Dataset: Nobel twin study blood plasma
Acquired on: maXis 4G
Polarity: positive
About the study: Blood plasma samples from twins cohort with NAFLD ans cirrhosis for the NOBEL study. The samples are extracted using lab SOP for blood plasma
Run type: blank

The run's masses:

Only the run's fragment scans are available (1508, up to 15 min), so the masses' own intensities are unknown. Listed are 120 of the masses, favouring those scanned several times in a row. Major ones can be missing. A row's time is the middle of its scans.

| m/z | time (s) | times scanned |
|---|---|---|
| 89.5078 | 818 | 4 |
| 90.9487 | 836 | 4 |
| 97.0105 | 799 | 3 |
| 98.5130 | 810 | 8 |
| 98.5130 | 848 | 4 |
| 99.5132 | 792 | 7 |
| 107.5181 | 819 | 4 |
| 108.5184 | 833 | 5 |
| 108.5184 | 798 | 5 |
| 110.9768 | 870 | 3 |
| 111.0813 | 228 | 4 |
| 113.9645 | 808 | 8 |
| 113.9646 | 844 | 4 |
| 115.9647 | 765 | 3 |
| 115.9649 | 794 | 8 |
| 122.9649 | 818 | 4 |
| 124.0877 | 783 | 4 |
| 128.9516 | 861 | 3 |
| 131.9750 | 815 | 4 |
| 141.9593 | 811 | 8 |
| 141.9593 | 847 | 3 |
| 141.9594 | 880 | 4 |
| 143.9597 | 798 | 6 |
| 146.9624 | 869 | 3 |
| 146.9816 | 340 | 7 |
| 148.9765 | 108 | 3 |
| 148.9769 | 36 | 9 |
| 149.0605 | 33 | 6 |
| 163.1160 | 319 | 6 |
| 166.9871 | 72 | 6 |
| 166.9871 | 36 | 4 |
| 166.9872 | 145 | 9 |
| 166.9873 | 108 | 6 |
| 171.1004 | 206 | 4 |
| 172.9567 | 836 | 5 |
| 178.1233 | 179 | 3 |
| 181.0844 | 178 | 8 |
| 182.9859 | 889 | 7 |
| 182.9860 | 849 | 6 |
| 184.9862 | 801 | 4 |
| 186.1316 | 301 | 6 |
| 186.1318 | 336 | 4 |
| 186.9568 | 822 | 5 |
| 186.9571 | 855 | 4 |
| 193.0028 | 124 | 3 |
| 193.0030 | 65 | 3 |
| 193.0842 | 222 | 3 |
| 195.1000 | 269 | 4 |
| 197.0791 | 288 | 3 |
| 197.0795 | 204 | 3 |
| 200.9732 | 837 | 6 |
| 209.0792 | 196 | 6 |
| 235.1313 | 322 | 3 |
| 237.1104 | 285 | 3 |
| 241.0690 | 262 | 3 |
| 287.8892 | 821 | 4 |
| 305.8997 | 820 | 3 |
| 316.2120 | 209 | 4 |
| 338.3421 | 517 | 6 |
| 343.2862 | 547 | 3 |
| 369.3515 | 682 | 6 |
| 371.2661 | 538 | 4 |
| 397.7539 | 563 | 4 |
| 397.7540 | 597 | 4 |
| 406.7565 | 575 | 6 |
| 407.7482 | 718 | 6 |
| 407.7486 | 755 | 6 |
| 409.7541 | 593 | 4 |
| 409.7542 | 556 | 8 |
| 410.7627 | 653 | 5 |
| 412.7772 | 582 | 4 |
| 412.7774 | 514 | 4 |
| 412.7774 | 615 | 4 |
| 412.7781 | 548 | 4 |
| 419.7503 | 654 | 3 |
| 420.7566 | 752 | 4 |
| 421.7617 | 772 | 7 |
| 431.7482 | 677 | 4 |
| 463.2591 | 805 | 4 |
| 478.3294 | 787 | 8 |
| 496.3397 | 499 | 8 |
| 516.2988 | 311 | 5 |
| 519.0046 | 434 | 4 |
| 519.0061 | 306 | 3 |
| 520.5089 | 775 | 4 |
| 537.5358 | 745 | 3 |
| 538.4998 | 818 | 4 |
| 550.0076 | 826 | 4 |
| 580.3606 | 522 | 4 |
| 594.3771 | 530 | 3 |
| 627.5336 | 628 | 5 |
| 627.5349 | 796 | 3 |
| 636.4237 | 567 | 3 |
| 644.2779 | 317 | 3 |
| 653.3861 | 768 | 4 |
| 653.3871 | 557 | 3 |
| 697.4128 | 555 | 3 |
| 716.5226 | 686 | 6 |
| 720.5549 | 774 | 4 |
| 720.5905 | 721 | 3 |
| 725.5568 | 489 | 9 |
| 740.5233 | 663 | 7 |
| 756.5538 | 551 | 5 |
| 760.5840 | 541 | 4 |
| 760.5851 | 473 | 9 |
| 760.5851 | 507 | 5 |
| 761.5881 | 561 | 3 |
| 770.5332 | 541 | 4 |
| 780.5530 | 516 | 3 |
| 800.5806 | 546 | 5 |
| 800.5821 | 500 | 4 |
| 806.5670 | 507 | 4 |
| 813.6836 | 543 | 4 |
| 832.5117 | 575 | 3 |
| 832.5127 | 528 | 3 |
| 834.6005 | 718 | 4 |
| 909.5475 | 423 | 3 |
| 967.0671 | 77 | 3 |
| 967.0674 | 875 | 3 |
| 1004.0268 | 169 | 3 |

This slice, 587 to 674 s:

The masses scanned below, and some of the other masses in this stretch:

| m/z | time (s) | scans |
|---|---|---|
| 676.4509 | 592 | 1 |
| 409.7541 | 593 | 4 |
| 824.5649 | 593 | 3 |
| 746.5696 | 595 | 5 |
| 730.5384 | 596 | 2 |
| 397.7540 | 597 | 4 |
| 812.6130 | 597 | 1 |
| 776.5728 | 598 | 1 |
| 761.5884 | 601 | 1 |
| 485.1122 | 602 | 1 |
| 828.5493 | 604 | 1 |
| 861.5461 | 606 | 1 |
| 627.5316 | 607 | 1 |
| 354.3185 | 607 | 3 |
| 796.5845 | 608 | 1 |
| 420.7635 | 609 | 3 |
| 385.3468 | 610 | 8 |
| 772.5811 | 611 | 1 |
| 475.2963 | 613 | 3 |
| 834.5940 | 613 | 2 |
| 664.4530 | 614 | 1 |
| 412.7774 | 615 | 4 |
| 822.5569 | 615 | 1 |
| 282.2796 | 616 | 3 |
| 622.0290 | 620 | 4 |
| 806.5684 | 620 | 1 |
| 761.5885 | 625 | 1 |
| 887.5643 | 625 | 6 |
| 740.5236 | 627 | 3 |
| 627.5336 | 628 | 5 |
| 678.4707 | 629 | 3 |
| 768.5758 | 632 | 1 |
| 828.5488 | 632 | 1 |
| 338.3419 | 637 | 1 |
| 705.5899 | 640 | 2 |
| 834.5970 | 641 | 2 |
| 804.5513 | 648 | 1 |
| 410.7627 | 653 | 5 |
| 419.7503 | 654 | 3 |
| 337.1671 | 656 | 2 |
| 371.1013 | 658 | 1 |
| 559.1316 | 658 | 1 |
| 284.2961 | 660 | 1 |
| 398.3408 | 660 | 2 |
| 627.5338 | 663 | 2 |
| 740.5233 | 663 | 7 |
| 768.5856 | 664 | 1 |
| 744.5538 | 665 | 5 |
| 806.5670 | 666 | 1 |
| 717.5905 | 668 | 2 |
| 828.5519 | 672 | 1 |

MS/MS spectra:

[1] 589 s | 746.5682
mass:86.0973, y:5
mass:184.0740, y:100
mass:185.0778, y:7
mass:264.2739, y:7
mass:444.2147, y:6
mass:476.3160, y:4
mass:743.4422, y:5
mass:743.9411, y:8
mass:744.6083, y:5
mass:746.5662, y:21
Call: Ion C41H81NO8P+, likely [M+H]+ of C41H80NO8P; structure open. Likely class: Glycerophospholipids.
Peak formulas, by exact mass:
- 746.5662 = C41H81NO8P+ (precursor)
- 476.3160 = C24H47NO6P+
- 184.0740 = C5H15NO4P+
- 86.0973 = C5H12N+

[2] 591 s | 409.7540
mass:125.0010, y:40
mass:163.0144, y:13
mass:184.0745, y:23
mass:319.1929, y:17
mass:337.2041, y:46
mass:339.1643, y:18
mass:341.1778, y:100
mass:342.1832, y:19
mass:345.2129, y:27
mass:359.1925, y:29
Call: No formula scored well. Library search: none.

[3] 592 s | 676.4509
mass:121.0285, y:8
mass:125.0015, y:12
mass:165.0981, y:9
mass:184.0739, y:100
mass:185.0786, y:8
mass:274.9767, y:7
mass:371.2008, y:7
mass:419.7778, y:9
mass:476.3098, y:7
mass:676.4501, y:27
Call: Ion C35H67NO9P+, likely [M+H]+ of C35H66NO9P; structure open. A better scan would help confirm this.
Peak formulas, by exact mass:
- 676.4501 = C35H67NO9P+ (precursor)
- 371.2008 = C26H27O2+
- 184.0739 = C5H15NO4P+
- 121.0285 = C7H5O2+

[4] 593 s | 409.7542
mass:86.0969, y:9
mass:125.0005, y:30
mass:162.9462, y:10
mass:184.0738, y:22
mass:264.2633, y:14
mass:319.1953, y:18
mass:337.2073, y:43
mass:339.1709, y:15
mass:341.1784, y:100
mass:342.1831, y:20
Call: No formula scored well. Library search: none.

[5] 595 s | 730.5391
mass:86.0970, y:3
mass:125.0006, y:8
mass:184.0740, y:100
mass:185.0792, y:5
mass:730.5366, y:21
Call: phosphatidylcholine; PC 32:2; C40H76NO8P; [M+H]+.
Peak formulas, by exact mass:
- 730.5366 = C40H77NO8P+ (precursor)
- 184.0740 = C5H15NO4P+
- 125.0006 = C2H6O4P+

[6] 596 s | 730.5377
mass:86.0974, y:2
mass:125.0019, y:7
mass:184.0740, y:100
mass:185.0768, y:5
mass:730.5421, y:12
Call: [M+H]+ of PC 32:2, C40H76NO8P (rule-based lipid annotation). Sum composition; the individual chains are not resolved.
Peak formulas, by exact mass:
- 730.5421 = C40H77NO8P+ (precursor)
- 184.0740 = C5H15NO4P+

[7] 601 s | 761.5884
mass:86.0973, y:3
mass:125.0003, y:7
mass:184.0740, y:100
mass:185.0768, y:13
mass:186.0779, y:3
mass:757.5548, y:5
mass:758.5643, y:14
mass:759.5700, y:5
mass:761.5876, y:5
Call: Likely the lipid PC 34:1 (C42H82NO8P, [M+H]+). What was isolated is the M+1 isotope of that ion.

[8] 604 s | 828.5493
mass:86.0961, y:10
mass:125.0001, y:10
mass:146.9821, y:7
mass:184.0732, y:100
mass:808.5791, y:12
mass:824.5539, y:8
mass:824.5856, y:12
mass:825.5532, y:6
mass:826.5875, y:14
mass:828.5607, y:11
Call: Likely the lipid PC 40:9 (C48H78NO8P, [M+H]+). A better scan would help confirm this.
Peak formulas, by exact mass:
- 828.5607 = C48H79NO8P+ (precursor)
- 184.0732 = C5H15NO4P+
- 125.0001 = C2H6O4P+
- 86.0961 = C5H12N+

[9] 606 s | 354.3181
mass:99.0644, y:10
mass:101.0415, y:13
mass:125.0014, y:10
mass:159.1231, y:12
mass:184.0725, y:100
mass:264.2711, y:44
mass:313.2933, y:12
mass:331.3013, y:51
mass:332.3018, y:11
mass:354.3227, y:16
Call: No formula scored well. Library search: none.

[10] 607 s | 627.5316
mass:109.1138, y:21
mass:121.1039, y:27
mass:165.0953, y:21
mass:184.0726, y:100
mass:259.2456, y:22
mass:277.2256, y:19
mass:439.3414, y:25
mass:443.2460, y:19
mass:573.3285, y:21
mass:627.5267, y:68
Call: No formula scored well. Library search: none.

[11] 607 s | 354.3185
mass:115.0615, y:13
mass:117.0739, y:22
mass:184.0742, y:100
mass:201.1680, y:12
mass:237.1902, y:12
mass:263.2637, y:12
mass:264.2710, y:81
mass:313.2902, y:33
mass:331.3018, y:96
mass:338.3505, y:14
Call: No formula scored well. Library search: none.

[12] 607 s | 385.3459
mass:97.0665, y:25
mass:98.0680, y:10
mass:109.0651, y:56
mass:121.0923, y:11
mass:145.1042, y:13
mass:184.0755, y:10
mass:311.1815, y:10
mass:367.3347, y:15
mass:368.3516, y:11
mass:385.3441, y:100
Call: The ion is C27H45O+.

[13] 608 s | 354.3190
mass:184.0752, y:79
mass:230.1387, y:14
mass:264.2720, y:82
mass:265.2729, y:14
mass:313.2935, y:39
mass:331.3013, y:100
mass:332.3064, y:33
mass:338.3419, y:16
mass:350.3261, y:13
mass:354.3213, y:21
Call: No formula scored well. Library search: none.

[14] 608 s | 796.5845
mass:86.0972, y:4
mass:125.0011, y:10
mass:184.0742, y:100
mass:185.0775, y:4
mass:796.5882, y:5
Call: The ion is C45H83NO8P+.
Peak formulas, by exact mass:
- 796.5882 = C45H83NO8P+ (precursor)
- 184.0742 = C5H15NO4P+
- 86.0972 = C5H12N+

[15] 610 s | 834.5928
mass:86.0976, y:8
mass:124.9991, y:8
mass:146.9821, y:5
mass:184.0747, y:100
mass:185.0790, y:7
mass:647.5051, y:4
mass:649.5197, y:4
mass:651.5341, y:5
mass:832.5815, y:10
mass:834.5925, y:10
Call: Tentatively the lipid PC 40:7 (C48H82NO8P, [M+H]+). What was isolated is the M+2 isotope of that ion.

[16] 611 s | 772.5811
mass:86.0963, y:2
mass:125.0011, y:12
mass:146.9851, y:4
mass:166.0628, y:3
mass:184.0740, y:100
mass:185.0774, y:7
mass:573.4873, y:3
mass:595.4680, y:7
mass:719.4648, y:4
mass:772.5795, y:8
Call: Ion C43H83NO8P+, likely [M+H]+ of C43H82NO8P; structure open.
Peak formulas, by exact mass:
- 772.5795 = C43H83NO8P+ (precursor)
- 595.4680 = C32H68O7P+
- 184.0740 = C5H15NO4P+
- 146.9851 = C4H4O4P+

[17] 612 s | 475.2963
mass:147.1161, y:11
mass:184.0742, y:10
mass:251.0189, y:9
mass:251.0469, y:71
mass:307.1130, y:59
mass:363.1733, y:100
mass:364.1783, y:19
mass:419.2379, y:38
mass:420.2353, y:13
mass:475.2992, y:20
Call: Tentative composition C28H44O4P+. A better scan would help confirm this.
Chance of each structure for C28H43O4P [M+H]+:
- CC(C)(C)CC(C)(C)c1ccc(OP(=O)(O)Oc2ccc(C(C)(C)CC(C)(C)C)cc2)cc1 7%
- bis(2,4-ditert-butylphenyl) hydrogen phosphate, CC(C)(C)c1ccc(OP(=O)(O)Oc2ccc(C(C)(C)C)cc2C(C)(C)C)c(C(C)(C)C)c1 4%
- bis(4-tert-butylphenyl) 2-ethylhexyl phosphate, CCCCC(CC)COP(=O)(Oc1ccc(C(C)(C)C)cc1)Oc1ccc(C(C)(C)C)cc1 3%
- other 86%
Peak formulas, by exact mass:
- 475.2992 = C28H44O4P+ (precursor)
- 363.1733 = C20H28O4P+
- 251.0469 = C12H12O4P+
- 147.1161 = C11H15+

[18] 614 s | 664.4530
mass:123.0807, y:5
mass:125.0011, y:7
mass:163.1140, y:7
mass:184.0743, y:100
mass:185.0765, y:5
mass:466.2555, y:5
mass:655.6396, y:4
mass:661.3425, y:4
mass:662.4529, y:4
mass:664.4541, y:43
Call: Tentative composition C34H67NO9P+.
Peak formulas, by exact mass:
- 664.4541 = C34H67NO9P+ (precursor)
- 466.2555 = C21H41NO8P+
- 184.0743 = C5H15NO4P+
- 123.0807 = C8H11O+

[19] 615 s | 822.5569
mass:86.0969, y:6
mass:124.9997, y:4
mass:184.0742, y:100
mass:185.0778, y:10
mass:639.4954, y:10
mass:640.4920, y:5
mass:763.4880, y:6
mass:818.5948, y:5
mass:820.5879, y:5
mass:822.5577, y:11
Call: Tentative composition C44H82NNaO9P+. This ion alone may not settle the call.
Peak formulas, by exact mass:
- 822.5577 = C44H82NNaO9P+ (precursor)
- 763.4880 = C41H73NaO9P+
- 86.0969 = C5H12N+

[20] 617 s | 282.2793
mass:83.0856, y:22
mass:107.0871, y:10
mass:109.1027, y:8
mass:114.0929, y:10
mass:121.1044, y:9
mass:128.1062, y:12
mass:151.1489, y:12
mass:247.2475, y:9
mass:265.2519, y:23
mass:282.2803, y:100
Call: Tentatively the lipid FA 18:1 amide (C18H35NO, [M+H]+).

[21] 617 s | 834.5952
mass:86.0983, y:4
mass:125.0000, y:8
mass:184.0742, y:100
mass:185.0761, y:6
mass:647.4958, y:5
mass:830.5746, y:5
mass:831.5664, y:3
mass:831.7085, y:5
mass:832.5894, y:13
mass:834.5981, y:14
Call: [M+H]+ of PC 40:6, C48H84NO8P.
Peak formulas, by exact mass:
- 834.5981 = C48H85NO8P+ (precursor)
- 184.0742 = C5H15NO4P+
- 125.0000 = C2H6O4P+

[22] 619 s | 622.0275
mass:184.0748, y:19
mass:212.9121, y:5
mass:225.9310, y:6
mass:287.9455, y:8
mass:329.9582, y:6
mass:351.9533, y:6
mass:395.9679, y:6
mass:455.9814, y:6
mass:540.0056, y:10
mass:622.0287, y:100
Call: No formula scored well. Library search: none.

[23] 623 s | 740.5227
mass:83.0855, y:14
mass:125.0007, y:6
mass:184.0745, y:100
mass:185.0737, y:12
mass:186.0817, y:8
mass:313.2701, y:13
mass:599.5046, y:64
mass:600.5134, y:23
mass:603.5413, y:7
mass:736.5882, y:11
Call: The ion is C41H75NO8P+.

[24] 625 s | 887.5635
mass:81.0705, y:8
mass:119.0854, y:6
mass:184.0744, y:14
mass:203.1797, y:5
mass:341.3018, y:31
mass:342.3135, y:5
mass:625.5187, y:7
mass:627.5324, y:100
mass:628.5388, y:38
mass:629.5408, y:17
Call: Ion C47H84O13P+, likely [M+H]+ of C47H83O13P; structure open.
Peak formulas, by exact mass:
- 627.5324 = C41H71O4+
- 203.1797 = C15H23+
- 119.0854 = C9H11+
- 81.0705 = C6H9+

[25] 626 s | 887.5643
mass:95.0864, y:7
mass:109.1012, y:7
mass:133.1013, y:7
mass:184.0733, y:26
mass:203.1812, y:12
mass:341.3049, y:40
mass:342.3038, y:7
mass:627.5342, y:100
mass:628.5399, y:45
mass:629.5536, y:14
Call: Ion C47H84O13P+, likely [M+H]+ of C47H83O13P; structure open. Likely class: Glycerophospholipids.
Peak formulas, by exact mass:
- 629.5536 = C41H73O4+
- 627.5342 = C41H71O4+
- 341.3049 = C21H41O3+
- 133.1013 = C10H13+
- 109.1012 = C8H13+
- 95.0864 = C7H11+

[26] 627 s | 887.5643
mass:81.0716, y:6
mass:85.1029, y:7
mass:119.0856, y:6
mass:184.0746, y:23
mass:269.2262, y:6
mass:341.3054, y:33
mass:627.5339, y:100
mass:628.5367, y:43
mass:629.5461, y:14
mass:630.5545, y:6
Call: Ion C47H84O13P+, likely [M+H]+ of C47H83O13P; structure open.
Peak formulas, by exact mass:
- 627.5339 = C41H71O4+
- 341.3054 = C21H41O3+
- 269.2262 = C20H29+
- 119.0856 = C9H11+

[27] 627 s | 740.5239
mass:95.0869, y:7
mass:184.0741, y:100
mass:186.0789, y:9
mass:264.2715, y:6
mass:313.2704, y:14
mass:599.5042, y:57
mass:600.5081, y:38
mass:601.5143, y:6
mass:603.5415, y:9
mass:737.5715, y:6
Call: The ion is C41H75NO8P+. Likely class: Glycerophospholipids.
Peak formulas, by exact mass:
- 600.5081 = C35H71NO4P+
- 599.5042 = C39H67O4+
- 184.0741 = C5H15NO4P+

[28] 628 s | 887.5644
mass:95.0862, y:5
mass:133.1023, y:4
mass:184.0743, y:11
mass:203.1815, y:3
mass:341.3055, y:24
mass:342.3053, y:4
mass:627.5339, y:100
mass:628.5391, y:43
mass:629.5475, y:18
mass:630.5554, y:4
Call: Ion C47H84O13P+, likely [M+H]+ of C47H83O13P; structure open. Likely class: Glycerophospholipids.
Peak formulas, by exact mass:
- 629.5475 = C41H73O4+
- 627.5339 = C41H71O4+
- 341.3055 = C21H41O3+
- 95.0862 = C7H11+

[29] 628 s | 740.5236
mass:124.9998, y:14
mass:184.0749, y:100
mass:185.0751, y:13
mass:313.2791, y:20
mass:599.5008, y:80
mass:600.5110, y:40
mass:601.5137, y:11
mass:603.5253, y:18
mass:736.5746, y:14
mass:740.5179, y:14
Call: The ion is C41H75NO8P+. Likely class: Glycerophospholipids.
Peak formulas, by exact mass:
- 740.5179 = C41H75NO8P+ (precursor)
- 600.5110 = C35H71NO4P+
- 599.5008 = C39H67O4+
- 184.0749 = C12H10NO+
- 124.9998 = C2H6O4P+

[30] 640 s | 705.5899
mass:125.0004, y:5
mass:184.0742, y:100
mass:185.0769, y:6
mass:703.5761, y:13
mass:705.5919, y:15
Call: sphingomyelin; SM 34:0;O2; C39H81N2O6P; [M+H]+. Only the total of carbons and double bonds is known.
Peak formulas, by exact mass:
- 705.5919 = C39H82N2O6P+ (precursor)
- 184.0742 = C5H15NO4P+
- 125.0004 = C2H6O4P+

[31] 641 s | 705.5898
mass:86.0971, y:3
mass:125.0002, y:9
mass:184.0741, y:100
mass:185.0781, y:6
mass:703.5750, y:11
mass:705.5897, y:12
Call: Fragments are those of a sphingomyelin. Mass fits SM 34:0;O2, C39H81N2O6P, as [M+H]+. Sum composition; the individual chains are not resolved.
Peak formulas, by exact mass:
- 705.5897 = C39H82N2O6P+ (precursor)
- 184.0741 = C5H15NO4P+
- 125.0002 = C2H6O4P+

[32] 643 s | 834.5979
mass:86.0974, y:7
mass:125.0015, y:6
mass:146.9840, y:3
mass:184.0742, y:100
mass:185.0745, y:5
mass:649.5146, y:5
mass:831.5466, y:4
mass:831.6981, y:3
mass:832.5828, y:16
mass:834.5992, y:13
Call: [M+H]+ of PC 40:6, C48H84NO8P.
Peak formulas, by exact mass:
- 834.5992 = C48H85NO8P+ (precursor)
- 649.5146 = C36H74O7P+
- 184.0742 = C5H15NO4P+
- 86.0974 = C5H12N+

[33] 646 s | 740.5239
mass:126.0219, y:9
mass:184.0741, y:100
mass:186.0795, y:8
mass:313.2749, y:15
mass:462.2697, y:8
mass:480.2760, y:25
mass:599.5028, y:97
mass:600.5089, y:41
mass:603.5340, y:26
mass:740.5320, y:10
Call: The ion is C41H75NO8P+. Likely class: Glycerophospholipids.
Peak formulas, by exact mass:
- 603.5340 = C39H71O4+
- 599.5028 = C39H67O4+
- 313.2749 = C19H37O3+
- 184.0741 = C5H15NO4P+

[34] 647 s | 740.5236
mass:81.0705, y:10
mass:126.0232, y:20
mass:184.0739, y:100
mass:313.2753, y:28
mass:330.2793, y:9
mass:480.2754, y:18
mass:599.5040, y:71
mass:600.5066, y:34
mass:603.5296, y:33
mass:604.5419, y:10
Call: The ion is C41H75NO8P+. Likely class: Glycerophospholipids.
Peak formulas, by exact mass:
- 599.5040 = C39H67O4+
- 330.2793 = C22H36NO+
- 313.2753 = C19H37O3+
- 184.0739 = C5H15NO4P+
- 81.0705 = C6H9+

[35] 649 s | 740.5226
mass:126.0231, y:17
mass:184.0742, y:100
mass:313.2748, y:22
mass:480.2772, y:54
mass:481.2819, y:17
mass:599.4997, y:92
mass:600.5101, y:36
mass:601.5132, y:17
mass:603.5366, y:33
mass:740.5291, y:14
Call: The ion is C41H75NO8P+. Likely class: Glycerophospholipids.
Peak formulas, by exact mass:
- 740.5291 = C41H75NO8P+ (precursor)
- 603.5366 = C39H71O4+
- 600.5101 = C35H71NO4P+
- 313.2748 = C19H37O3+
- 184.0742 = C5H15NO4P+

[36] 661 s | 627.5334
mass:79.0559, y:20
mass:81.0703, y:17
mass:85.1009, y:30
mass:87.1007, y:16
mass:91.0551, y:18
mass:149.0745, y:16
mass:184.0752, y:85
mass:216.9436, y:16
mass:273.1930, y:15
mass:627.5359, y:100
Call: No formula scored well. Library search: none.

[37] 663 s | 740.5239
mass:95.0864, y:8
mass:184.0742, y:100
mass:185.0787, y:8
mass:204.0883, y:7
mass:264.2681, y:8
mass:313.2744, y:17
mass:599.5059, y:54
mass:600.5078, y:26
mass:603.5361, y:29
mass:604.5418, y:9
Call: The ion is C41H75NO8P+.
Peak formulas, by exact mass:
- 603.5361 = C39H71O4+
- 599.5059 = C39H67O4+
- 313.2744 = C19H37O3+
- 264.2681 = C18H34N+
- 184.0742 = C5H15NO4P+
- 95.0864 = C7H11+

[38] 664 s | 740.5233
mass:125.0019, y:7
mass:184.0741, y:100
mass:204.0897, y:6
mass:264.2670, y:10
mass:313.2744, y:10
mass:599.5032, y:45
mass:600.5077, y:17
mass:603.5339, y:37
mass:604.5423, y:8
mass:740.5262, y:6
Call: The ion is C41H75NO8P+.
Peak formulas, by exact mass:
- 740.5262 = C41H75NO8P+ (precursor)
- 603.5339 = C39H71O4+
- 599.5032 = C39H67O4+
- 313.2744 = C19H37O3+
- 184.0741 = C5H15NO4P+

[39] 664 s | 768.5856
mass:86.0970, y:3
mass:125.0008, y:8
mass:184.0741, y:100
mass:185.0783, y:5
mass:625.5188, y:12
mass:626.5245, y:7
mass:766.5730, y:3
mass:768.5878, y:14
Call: [M+H]+ of PC O-36:4, C44H82NO7P.
Peak formulas, by exact mass:
- 768.5878 = C44H83NO7P+ (precursor)
- 626.5245 = C37H73NO4P+
- 184.0741 = C5H15NO4P+
- 125.0008 = C2H6O4P+

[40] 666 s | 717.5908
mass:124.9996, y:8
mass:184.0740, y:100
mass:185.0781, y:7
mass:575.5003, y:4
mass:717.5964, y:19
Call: sphingomyelin; SM 35:1;O2; C40H81N2O6P; [M+H]+. Only the total of carbons and double bonds is known.
Peak formulas, by exact mass:
- 717.5964 = C40H82N2O6P+ (precursor)
- 184.0740 = C5H15NO4P+
- 124.9996 = C2H6O4P+

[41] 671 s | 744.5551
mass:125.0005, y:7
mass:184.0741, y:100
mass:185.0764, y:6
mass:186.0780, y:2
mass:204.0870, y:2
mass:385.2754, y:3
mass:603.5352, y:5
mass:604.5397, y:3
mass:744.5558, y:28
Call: The ion is C41H79NO8P+.
Peak formulas, by exact mass:
- 744.5558 = C41H79NO8P+ (precursor)
- 603.5352 = C39H71O4+
- 184.0741 = C5H15NO4P+
- 125.0005 = C2H6O4P+

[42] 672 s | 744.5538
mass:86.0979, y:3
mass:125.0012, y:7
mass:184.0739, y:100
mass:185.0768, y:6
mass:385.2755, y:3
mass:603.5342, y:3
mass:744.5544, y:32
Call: The ion is C41H79NO8P+.
Peak formulas, by exact mass:
- 744.5544 = C41H79NO8P+ (precursor)
- 184.0739 = C5H15NO4P+

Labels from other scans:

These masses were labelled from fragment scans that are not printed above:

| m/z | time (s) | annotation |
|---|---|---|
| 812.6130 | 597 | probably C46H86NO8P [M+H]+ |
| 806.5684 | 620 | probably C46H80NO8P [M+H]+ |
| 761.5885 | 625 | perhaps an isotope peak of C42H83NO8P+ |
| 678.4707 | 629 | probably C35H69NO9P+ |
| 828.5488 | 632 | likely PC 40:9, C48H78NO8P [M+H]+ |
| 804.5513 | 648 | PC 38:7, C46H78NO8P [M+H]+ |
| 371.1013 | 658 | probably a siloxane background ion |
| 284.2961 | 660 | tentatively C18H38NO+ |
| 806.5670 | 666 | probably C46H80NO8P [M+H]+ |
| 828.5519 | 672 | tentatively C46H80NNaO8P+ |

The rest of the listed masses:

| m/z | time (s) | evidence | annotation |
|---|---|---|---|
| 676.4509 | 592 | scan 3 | probably C35H66NO9P [M+H]+ |
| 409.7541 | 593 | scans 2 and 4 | unknown |
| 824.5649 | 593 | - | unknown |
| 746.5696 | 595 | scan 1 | probably C41H80NO8P [M+H]+ |
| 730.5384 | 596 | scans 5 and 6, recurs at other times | PC 32:2, C40H76NO8P [M+H]+ (perhaps background, or a peak's tail) |
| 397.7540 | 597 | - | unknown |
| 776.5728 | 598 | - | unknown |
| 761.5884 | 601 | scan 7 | perhaps an isotope peak of C42H83NO8P+ |
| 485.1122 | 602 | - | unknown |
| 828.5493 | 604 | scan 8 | likely PC 40:9, C48H78NO8P [M+H]+ |
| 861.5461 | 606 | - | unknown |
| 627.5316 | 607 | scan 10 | unknown |
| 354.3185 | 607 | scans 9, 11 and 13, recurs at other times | unknown (perhaps background, or a peak's tail) |
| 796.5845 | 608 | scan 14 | C45H83NO8P+ |
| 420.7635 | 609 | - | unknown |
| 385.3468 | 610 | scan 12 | probably C27H45O+ |
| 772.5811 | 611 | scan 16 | probably C43H82NO8P [M+H]+ |
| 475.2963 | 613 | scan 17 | tentatively C28H44O4P+ |
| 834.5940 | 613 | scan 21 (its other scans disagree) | PC 40:6, C48H84NO8P [M+H]+ |
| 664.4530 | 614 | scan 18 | tentatively C34H67NO9P+ |
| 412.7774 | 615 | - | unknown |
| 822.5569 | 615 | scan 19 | tentatively C44H82NNaO9P+ |
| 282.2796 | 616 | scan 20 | tentatively FA 18:1 amide, C18H35NO [M+H]+, usually a lab contaminant |
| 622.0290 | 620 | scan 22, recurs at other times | unknown (perhaps background, or a peak's tail) |
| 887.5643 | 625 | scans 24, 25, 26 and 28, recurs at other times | probably C47H83O13P [M+H]+ (perhaps background, or a peak's tail) |
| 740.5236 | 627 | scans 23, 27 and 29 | probably C41H75NO8P+ |
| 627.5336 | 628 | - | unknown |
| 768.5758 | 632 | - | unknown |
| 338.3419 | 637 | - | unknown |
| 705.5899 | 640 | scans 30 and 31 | SM 34:0;O2, C39H81N2O6P [M+H]+ |
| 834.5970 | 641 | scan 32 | PC 40:6, C48H84NO8P [M+H]+ |
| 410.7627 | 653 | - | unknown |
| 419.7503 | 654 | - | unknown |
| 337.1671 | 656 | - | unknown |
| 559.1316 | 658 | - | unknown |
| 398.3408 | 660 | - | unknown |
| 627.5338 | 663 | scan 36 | unknown |
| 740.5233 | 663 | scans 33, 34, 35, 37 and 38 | C41H75NO8P+ |
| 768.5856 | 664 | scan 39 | PC O-36:4, C44H82NO7P [M+H]+ |
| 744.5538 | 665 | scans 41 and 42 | C41H79NO8P+ |
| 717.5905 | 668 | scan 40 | SM 35:1;O2, C40H81N2O6P [M+H]+ |